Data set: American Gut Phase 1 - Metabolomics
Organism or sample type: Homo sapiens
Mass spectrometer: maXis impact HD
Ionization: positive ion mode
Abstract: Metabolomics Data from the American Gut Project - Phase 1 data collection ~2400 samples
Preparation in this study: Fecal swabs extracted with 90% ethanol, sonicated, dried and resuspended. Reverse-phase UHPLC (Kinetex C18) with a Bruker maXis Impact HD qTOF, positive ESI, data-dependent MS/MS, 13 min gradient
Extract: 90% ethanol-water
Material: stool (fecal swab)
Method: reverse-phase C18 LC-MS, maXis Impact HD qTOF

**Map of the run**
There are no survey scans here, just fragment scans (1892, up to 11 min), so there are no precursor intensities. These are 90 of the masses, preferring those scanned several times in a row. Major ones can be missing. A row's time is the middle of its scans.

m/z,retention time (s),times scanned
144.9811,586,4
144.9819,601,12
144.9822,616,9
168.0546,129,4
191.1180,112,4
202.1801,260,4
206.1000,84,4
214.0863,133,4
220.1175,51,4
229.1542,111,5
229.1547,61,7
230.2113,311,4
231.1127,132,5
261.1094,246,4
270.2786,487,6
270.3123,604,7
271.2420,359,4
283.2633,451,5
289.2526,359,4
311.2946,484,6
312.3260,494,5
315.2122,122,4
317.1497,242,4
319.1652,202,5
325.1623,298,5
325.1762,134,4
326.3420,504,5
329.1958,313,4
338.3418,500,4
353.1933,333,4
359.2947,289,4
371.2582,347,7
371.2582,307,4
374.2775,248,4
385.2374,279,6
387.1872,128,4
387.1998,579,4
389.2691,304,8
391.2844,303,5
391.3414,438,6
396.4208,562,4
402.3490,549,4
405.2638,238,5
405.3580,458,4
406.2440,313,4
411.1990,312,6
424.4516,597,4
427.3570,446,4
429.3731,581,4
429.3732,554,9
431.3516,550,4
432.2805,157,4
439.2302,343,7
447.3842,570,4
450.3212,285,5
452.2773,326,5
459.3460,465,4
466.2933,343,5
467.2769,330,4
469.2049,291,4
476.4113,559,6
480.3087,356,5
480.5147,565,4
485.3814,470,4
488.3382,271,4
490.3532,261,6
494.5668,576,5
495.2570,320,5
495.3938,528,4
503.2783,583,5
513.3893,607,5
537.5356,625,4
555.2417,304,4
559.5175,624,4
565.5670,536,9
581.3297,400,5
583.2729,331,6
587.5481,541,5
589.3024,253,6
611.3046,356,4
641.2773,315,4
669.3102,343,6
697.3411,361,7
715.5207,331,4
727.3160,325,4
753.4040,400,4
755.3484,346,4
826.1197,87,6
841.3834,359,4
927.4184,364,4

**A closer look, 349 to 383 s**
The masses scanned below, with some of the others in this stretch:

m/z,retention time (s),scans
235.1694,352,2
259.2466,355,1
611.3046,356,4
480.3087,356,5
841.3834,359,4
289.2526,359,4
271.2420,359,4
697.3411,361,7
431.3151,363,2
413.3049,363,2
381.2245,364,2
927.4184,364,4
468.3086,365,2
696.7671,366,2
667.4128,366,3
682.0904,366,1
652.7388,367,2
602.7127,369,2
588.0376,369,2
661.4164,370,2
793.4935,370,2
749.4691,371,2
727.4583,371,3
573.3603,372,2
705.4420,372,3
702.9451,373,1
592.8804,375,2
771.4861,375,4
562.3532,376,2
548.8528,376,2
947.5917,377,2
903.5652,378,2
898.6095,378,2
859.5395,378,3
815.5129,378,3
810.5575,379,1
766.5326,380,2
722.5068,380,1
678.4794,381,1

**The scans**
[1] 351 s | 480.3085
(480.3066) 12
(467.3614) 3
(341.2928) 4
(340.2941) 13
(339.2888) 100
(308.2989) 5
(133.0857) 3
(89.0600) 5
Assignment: Fragments are those of a lysophosphatidylethanolamine. Mass fits LPE 18:1, C23H46NO7P, as [M+H]+. The chain is known only by its carbons and double bonds.
Fragment ions: 480.3066: C23H47NO7P+ precursor; 339.2888: C21H39O3+; 89.0600: C4H9O2+

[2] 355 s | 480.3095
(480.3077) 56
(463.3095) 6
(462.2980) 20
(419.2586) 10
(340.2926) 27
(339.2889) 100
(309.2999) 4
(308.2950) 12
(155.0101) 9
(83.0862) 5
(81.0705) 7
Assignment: Level 3: LPE 18:1 | C23H46NO7P | [M+H]+. Double-bond position and branching are not determined.
Fragment ions: 480.3077: C23H47NO7P+ precursor; 462.2980: C23H45NO6P+; 339.2889: C21H39O3+; 308.2950: C20H38NO+; 155.0101: C3H8O5P+; 83.0862: C6H11+; 81.0705: C6H9+

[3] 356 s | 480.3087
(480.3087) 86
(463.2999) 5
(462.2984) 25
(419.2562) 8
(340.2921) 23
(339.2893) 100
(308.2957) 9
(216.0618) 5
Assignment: Lipid: LPE 18:1 (C23H46NO7P, [M+H]+).
Fragment ions: 480.3087: C23H47NO7P+ precursor; 462.2984: C23H45NO6P+; 419.2562: C21H40O6P+; 339.2893: C21H39O3+; 308.2957: C20H38NO+

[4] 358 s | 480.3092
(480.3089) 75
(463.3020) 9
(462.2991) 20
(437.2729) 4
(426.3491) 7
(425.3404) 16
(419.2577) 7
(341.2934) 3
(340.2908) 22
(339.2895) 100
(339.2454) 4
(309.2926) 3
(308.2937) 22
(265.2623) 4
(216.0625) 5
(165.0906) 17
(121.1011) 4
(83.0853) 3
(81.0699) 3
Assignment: lysophosphatidylethanolamine; LPE 18:1; C23H46NO7P; [M+H]+. Double-bond position and branching are not determined.
Fragment ions: 480.3089: C23H47NO7P+ precursor; 462.2991: C23H45NO6P+; 339.2895: C21H39O3+; 216.0625: C5H15NO6P+; 165.0906: C10H13O2+

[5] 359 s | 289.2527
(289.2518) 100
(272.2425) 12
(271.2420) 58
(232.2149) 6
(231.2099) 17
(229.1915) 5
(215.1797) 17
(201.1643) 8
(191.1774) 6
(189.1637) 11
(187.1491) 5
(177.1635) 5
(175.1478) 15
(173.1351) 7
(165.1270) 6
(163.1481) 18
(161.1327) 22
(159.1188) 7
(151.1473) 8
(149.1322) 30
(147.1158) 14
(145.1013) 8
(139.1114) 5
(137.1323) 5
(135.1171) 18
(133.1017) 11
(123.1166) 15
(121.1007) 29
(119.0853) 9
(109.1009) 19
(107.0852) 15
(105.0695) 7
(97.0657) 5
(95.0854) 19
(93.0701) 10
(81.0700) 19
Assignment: The ion is C20H33O+. (p = 1.00).
Fragment ions: 289.2518: C20H33O+ precursor; 271.2420: C20H31+; 231.2099: C17H27+; 215.1797: C16H23+; 201.1643: C15H21+; 189.1637: C14H21+; 187.1491: C14H19+; 177.1635: C13H21+; 175.1478: C13H19+; 165.1270: C11H17O+; 163.1481: C12H19+; 161.1327: C12H17+; 151.1473: C11H19+; 149.1322: C11H17+; 145.1013: C11H13+; 139.1114: C9H15O+; 137.1323: C10H17+; 135.1171: C10H15+; 133.1017: C10H13+; 123.1166: C9H15+; 121.1007: C9H13+; 119.0853: C9H11+; 109.1009: C8H13+; 107.0852: C8H11+; 105.0695: C8H9+; 97.0657: C6H9O+; 95.0854: C7H11+; 93.0701: C7H9+; 81.0700: C6H9+

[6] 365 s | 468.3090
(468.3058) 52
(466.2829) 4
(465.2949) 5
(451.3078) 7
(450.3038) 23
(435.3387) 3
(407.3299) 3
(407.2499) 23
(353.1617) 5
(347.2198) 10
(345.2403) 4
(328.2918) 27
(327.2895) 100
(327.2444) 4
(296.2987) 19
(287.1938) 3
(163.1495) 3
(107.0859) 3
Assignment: LPE 17:0, C22H46NO7P, [M+H]+; lysophosphatidylethanolamine by its class-specific fragments.
Fragment ions: 468.3058: C22H47NO7P+ precursor; 327.2895: C20H39O3+

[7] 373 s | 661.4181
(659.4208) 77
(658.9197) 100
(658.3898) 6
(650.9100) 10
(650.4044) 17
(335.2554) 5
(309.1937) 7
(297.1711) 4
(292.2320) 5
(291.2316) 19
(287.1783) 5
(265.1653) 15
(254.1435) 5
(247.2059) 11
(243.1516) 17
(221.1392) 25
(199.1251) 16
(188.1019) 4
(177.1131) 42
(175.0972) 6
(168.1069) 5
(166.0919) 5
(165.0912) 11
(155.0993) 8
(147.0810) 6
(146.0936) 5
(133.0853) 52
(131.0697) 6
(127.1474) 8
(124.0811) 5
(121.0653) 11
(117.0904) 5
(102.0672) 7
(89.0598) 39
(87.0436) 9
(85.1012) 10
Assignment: Small ions: 165.0912 C10H13O2+, 121.0653 C8H9O+, 89.0598 C4H9O2+, 85.1012 C6H13+. No formula scored well. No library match.

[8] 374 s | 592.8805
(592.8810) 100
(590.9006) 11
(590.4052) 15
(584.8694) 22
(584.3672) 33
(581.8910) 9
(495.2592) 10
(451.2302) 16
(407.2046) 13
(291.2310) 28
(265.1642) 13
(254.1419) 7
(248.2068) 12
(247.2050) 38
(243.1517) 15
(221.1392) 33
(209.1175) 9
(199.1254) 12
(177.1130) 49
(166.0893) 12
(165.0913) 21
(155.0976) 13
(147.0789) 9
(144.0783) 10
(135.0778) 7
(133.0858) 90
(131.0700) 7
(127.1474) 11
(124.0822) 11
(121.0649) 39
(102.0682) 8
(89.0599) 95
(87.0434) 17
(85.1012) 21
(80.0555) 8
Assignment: Small ions: 165.0913 C10H13O2+, 133.0858 C6H13O3+, 131.0700 C6H11O3+, 121.0649 C8H9O+, 89.0599 C4H9O2+, 85.1012 C6H13+. No formula scored well. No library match.

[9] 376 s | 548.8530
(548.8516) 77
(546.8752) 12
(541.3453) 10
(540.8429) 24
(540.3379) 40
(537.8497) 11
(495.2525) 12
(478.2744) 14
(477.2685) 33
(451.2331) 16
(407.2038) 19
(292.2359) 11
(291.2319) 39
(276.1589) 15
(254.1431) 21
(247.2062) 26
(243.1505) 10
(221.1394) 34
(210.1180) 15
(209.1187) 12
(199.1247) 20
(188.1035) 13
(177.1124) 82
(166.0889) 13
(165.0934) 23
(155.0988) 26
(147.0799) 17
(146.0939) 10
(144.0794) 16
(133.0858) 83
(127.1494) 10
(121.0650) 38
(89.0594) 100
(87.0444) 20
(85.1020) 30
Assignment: Small ions: 133.0858 C6H13O3+, 121.0650 C8H9O+, 89.0594 C4H9O2+, 87.0444 C4H7O2+. No formula scored well. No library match.

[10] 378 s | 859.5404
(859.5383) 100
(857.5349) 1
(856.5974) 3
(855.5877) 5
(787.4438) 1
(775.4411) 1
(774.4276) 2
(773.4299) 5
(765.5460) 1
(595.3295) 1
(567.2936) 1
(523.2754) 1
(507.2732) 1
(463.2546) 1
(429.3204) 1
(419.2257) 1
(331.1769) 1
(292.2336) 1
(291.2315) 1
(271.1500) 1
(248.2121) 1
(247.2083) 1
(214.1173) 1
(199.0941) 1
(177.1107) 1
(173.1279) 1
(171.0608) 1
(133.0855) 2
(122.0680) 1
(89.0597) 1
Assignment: Best ion formula, uncertain: C43H80NaO15+.

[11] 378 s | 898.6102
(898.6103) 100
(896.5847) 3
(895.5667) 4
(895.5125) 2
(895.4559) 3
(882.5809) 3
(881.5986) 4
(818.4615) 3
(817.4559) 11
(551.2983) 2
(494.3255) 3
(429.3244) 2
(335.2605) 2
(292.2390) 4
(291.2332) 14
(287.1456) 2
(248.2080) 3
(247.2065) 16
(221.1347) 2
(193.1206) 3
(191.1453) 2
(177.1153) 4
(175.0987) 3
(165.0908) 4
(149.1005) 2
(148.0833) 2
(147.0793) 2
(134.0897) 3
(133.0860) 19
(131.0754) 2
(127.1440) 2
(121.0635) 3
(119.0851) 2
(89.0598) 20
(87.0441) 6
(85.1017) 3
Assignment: Best ion formula, uncertain: C45H88NO16+. (p = 0.79).
Fragment ions: 898.6103: C45H88NO16+ precursor; 882.5809: C44H84NO16+; 429.3244: C27H43NO3+•; 335.2605: C24H33N+•; 247.2065: C17H27O+; 177.1153: C11H15NO+•; 175.0987: C11H13NO+•; 165.0908: C10H13O2+; 133.0860: C6H13O3+; 119.0851: C9H11+; 89.0598: C4H9O2+; 87.0441: C4H7O2+; 85.1017: C6H13+

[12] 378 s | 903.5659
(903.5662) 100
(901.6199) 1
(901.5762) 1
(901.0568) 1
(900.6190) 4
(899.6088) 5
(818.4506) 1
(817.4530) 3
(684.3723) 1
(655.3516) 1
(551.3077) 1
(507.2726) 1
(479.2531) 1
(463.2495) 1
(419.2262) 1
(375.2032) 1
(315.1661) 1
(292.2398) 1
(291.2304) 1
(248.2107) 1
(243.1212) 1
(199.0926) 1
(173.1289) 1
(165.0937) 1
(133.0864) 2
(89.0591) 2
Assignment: Best ion formula, uncertain: C45H84NaO16+. Another ion of the same compound would help confirm this.

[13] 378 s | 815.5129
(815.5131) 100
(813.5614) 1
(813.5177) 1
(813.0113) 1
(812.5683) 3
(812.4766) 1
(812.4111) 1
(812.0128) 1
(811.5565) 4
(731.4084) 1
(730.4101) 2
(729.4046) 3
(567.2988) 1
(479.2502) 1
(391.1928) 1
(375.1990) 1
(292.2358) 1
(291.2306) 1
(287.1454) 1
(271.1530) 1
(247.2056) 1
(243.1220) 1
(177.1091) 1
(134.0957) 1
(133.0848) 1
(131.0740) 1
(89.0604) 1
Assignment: Best ion formula, uncertain: C41H76NaO14+. Another ion of the same compound would help confirm this.

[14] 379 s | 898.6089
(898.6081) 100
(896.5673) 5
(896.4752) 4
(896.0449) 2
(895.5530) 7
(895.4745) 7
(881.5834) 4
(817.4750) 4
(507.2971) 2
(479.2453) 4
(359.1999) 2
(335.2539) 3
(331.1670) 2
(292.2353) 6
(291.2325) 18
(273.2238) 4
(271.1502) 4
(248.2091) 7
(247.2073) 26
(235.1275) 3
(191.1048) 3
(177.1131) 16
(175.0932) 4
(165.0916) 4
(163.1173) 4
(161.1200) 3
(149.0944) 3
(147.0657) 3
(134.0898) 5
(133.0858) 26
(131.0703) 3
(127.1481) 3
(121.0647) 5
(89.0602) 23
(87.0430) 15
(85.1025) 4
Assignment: Best ion formula, uncertain: C45H88NO16+. This scan alone may not settle the call.

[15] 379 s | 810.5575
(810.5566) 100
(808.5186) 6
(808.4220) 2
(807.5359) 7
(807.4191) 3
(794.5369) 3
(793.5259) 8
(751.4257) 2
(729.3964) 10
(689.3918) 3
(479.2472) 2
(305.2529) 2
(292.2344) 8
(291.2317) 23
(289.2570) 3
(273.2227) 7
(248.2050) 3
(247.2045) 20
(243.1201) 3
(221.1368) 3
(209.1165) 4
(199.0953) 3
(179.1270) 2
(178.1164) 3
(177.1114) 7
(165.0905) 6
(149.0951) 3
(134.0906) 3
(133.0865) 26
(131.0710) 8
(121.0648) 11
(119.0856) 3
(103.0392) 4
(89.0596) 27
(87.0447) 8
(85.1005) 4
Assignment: Best ion formula, uncertain: C41H80NO14+. This scan alone may not settle the call. (p = 0.73).
Possible structures for C41H76O14 [M+NH4]+ (probability): CCCCCCCCCc1ccc(OCCOCCOCCOCCOCCOCCOCCOCCOCCOCCOCCOCCOCCO)cc1 0.30; none of these 0.70
Fragment ions: 810.5566: C41H80NO14+ precursor; 291.2317: C19H31O2+; 209.1165: C12H17O3+; 179.1270: C8H19O4+; 177.1114: C8H17O4+; 165.0905: C10H13O2+; 133.0865: C6H13O3+; 131.0710: C6H11O3+; 121.0648: C8H9O+; 119.0856: C9H11+; 103.0392: C4H7O3+; 89.0596: C4H9O2+; 87.0447: C4H7O2+; 85.1005: C6H13+

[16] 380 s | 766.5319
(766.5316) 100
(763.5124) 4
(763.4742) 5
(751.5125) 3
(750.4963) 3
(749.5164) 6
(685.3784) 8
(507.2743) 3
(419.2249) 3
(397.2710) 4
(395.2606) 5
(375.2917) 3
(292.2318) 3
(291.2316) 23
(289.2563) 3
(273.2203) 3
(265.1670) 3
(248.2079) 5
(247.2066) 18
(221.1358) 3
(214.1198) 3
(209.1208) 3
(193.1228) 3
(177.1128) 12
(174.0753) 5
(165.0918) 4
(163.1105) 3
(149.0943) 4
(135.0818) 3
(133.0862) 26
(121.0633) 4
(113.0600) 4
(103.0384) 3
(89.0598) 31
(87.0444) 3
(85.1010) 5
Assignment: Best ion formula, uncertain: C39H76NO13+. (p = 0.59).
Possible structures for C39H72O13 [M+NH4]+ (probability): CCCCCCCCCc1ccc(OCCOCCOCCOCCOCCOCCOCCOCCOCCOCCOCCOCCO)cc1 0.48; none of these 0.52
Fragment ions: 766.5316: C39H76NO13+ precursor; 395.2606: C29H33N+•; 291.2316: C19H31O2+; 265.1670: C15H23NO3+•; 247.2066: C17H27O+; 193.1228: C12H17O2+; 177.1128: C8H17O4+; 174.0753: C7H12NO4+; 165.0918: C10H13O2+; 133.0862: C6H13O3+; 113.0600: C6H9O2+; 103.0384: C4H7O3+; 89.0598: C4H9O2+; 87.0444: C4H7O2+; 85.1010: C6H13+

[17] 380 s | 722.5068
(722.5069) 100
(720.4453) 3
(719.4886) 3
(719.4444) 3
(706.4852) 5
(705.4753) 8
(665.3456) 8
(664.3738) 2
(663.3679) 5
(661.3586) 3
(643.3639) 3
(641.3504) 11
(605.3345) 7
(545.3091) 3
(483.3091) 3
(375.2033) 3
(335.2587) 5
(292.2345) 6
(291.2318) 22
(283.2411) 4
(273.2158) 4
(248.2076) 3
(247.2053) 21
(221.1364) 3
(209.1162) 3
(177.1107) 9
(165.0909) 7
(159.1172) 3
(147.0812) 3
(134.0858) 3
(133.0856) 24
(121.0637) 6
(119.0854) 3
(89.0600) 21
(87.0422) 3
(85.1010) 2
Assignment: Tentatively CCCCCCCCCc1ccc(OCCOCCOCCOCCOCCOCCOCCOCCOCCOCCOCCO)cc1 or a related isomer (C37H68O12, [M+NH4]+). (p = 0.51).
Possible structures for C37H68O12 [M+NH4]+ (probability): CCCCCCCCCc1ccc(OCCOCCOCCOCCOCCOCCOCCOCCOCCOCCOCCO)cc1 0.31; CCCCCCC(C)(C)c1ccc(OCCOCCOCCOCCOCCOCCOCCOCCOCCOCCOCCO)cc1 0.07; CCC(C)CCC(CC)c1ccc(OCCOCCOCCOCCOCCOCCOCCOCCOCCOCCOCCO)cc1 0.05; CCCCCC(C)(CC)c1ccc(OCCOCCOCCOCCOCCOCCOCCOCCOCCOCCOCCO)cc1 0.03; none of these 0.54
Fragment ions: 722.5069: C37H72NO12+ precursor; 375.2033: C21H29NO5+•; 335.2587: C21H35O3+; 291.2318: C19H31O2+; 247.2053: C17H27O+; 165.0909: C10H13O2+; 159.1172: C12H15+; 147.0812: C10H11O+; 133.0856: C6H13O3+; 119.0854: C9H11+; 89.0600: C4H9O2+; 85.1010: C6H13+

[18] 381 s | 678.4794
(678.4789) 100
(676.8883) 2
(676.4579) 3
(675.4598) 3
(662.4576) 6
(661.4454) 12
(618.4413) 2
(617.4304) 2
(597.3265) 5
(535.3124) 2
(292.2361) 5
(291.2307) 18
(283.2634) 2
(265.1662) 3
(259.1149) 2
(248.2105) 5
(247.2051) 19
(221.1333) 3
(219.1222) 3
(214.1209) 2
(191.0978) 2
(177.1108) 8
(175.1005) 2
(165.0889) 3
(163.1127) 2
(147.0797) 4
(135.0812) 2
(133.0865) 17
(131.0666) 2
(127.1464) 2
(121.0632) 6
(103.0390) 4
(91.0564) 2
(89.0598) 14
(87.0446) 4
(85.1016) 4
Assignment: Ion C35H68NO11+, likely [M+NH4]+ of C35H64O11; structure open.

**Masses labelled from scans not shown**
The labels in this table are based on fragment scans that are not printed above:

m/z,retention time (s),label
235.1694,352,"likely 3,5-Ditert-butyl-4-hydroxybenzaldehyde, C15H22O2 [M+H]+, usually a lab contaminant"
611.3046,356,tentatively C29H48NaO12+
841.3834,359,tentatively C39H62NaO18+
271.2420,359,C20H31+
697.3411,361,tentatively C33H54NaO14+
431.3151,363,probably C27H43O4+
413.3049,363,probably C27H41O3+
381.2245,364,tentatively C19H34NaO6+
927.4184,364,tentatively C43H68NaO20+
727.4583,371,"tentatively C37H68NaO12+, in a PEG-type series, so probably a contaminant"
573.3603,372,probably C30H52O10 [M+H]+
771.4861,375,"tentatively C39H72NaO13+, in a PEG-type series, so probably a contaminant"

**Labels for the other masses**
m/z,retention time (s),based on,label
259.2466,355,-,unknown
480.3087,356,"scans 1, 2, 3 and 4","LPE 18:1, C23H46NO7P [M+H]+"
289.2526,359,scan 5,C20H33O+
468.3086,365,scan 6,"LPE 17:0, C22H46NO7P [M+H]+"
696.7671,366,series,"probably a PEG-type polymer or detergent, one of a series with steps of C2H4O"
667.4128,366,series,"probably a PEG-type polymer or detergent, one of a series with steps of C2H4O"
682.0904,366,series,"probably a PEG-type polymer or detergent, one of a series with steps of C2H4O"
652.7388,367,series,"probably a PEG-type polymer or detergent, one of a series with steps of C2H4O"
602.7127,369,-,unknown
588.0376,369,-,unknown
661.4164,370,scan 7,unknown
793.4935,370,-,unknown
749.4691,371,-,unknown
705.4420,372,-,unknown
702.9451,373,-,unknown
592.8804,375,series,"probably a PEG-type polymer or detergent, one of a series with steps of C2H4O"
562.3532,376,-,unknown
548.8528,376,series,"probably a PEG-type polymer or detergent, one of a series with steps of C2H4O"
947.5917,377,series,"probably a PEG-type polymer or detergent, one of a series with steps of C2H4O"
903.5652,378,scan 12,"tentatively C45H84NaO16+, in a PEG-type series, so probably a contaminant"
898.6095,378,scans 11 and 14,tentatively C45H88NO16+
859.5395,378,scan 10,"tentatively C43H80NaO15+, in a PEG-type series, so probably a contaminant"
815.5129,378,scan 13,"tentatively C41H76NaO14+, in a PEG-type series, so probably a contaminant"
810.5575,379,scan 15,tentatively C41H80NO14+
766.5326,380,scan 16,tentatively C39H76NO13+
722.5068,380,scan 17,"tentatively CCCCCCCCCc1ccc(OCCOCCOCCOCCOCCOCCOCCOCCOCCOCCOCCO)cc1 or an isomer, C37H68O12 [M+NH4]+, usually a lab contaminant"
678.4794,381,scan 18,probably C35H64O11 [M+NH4]+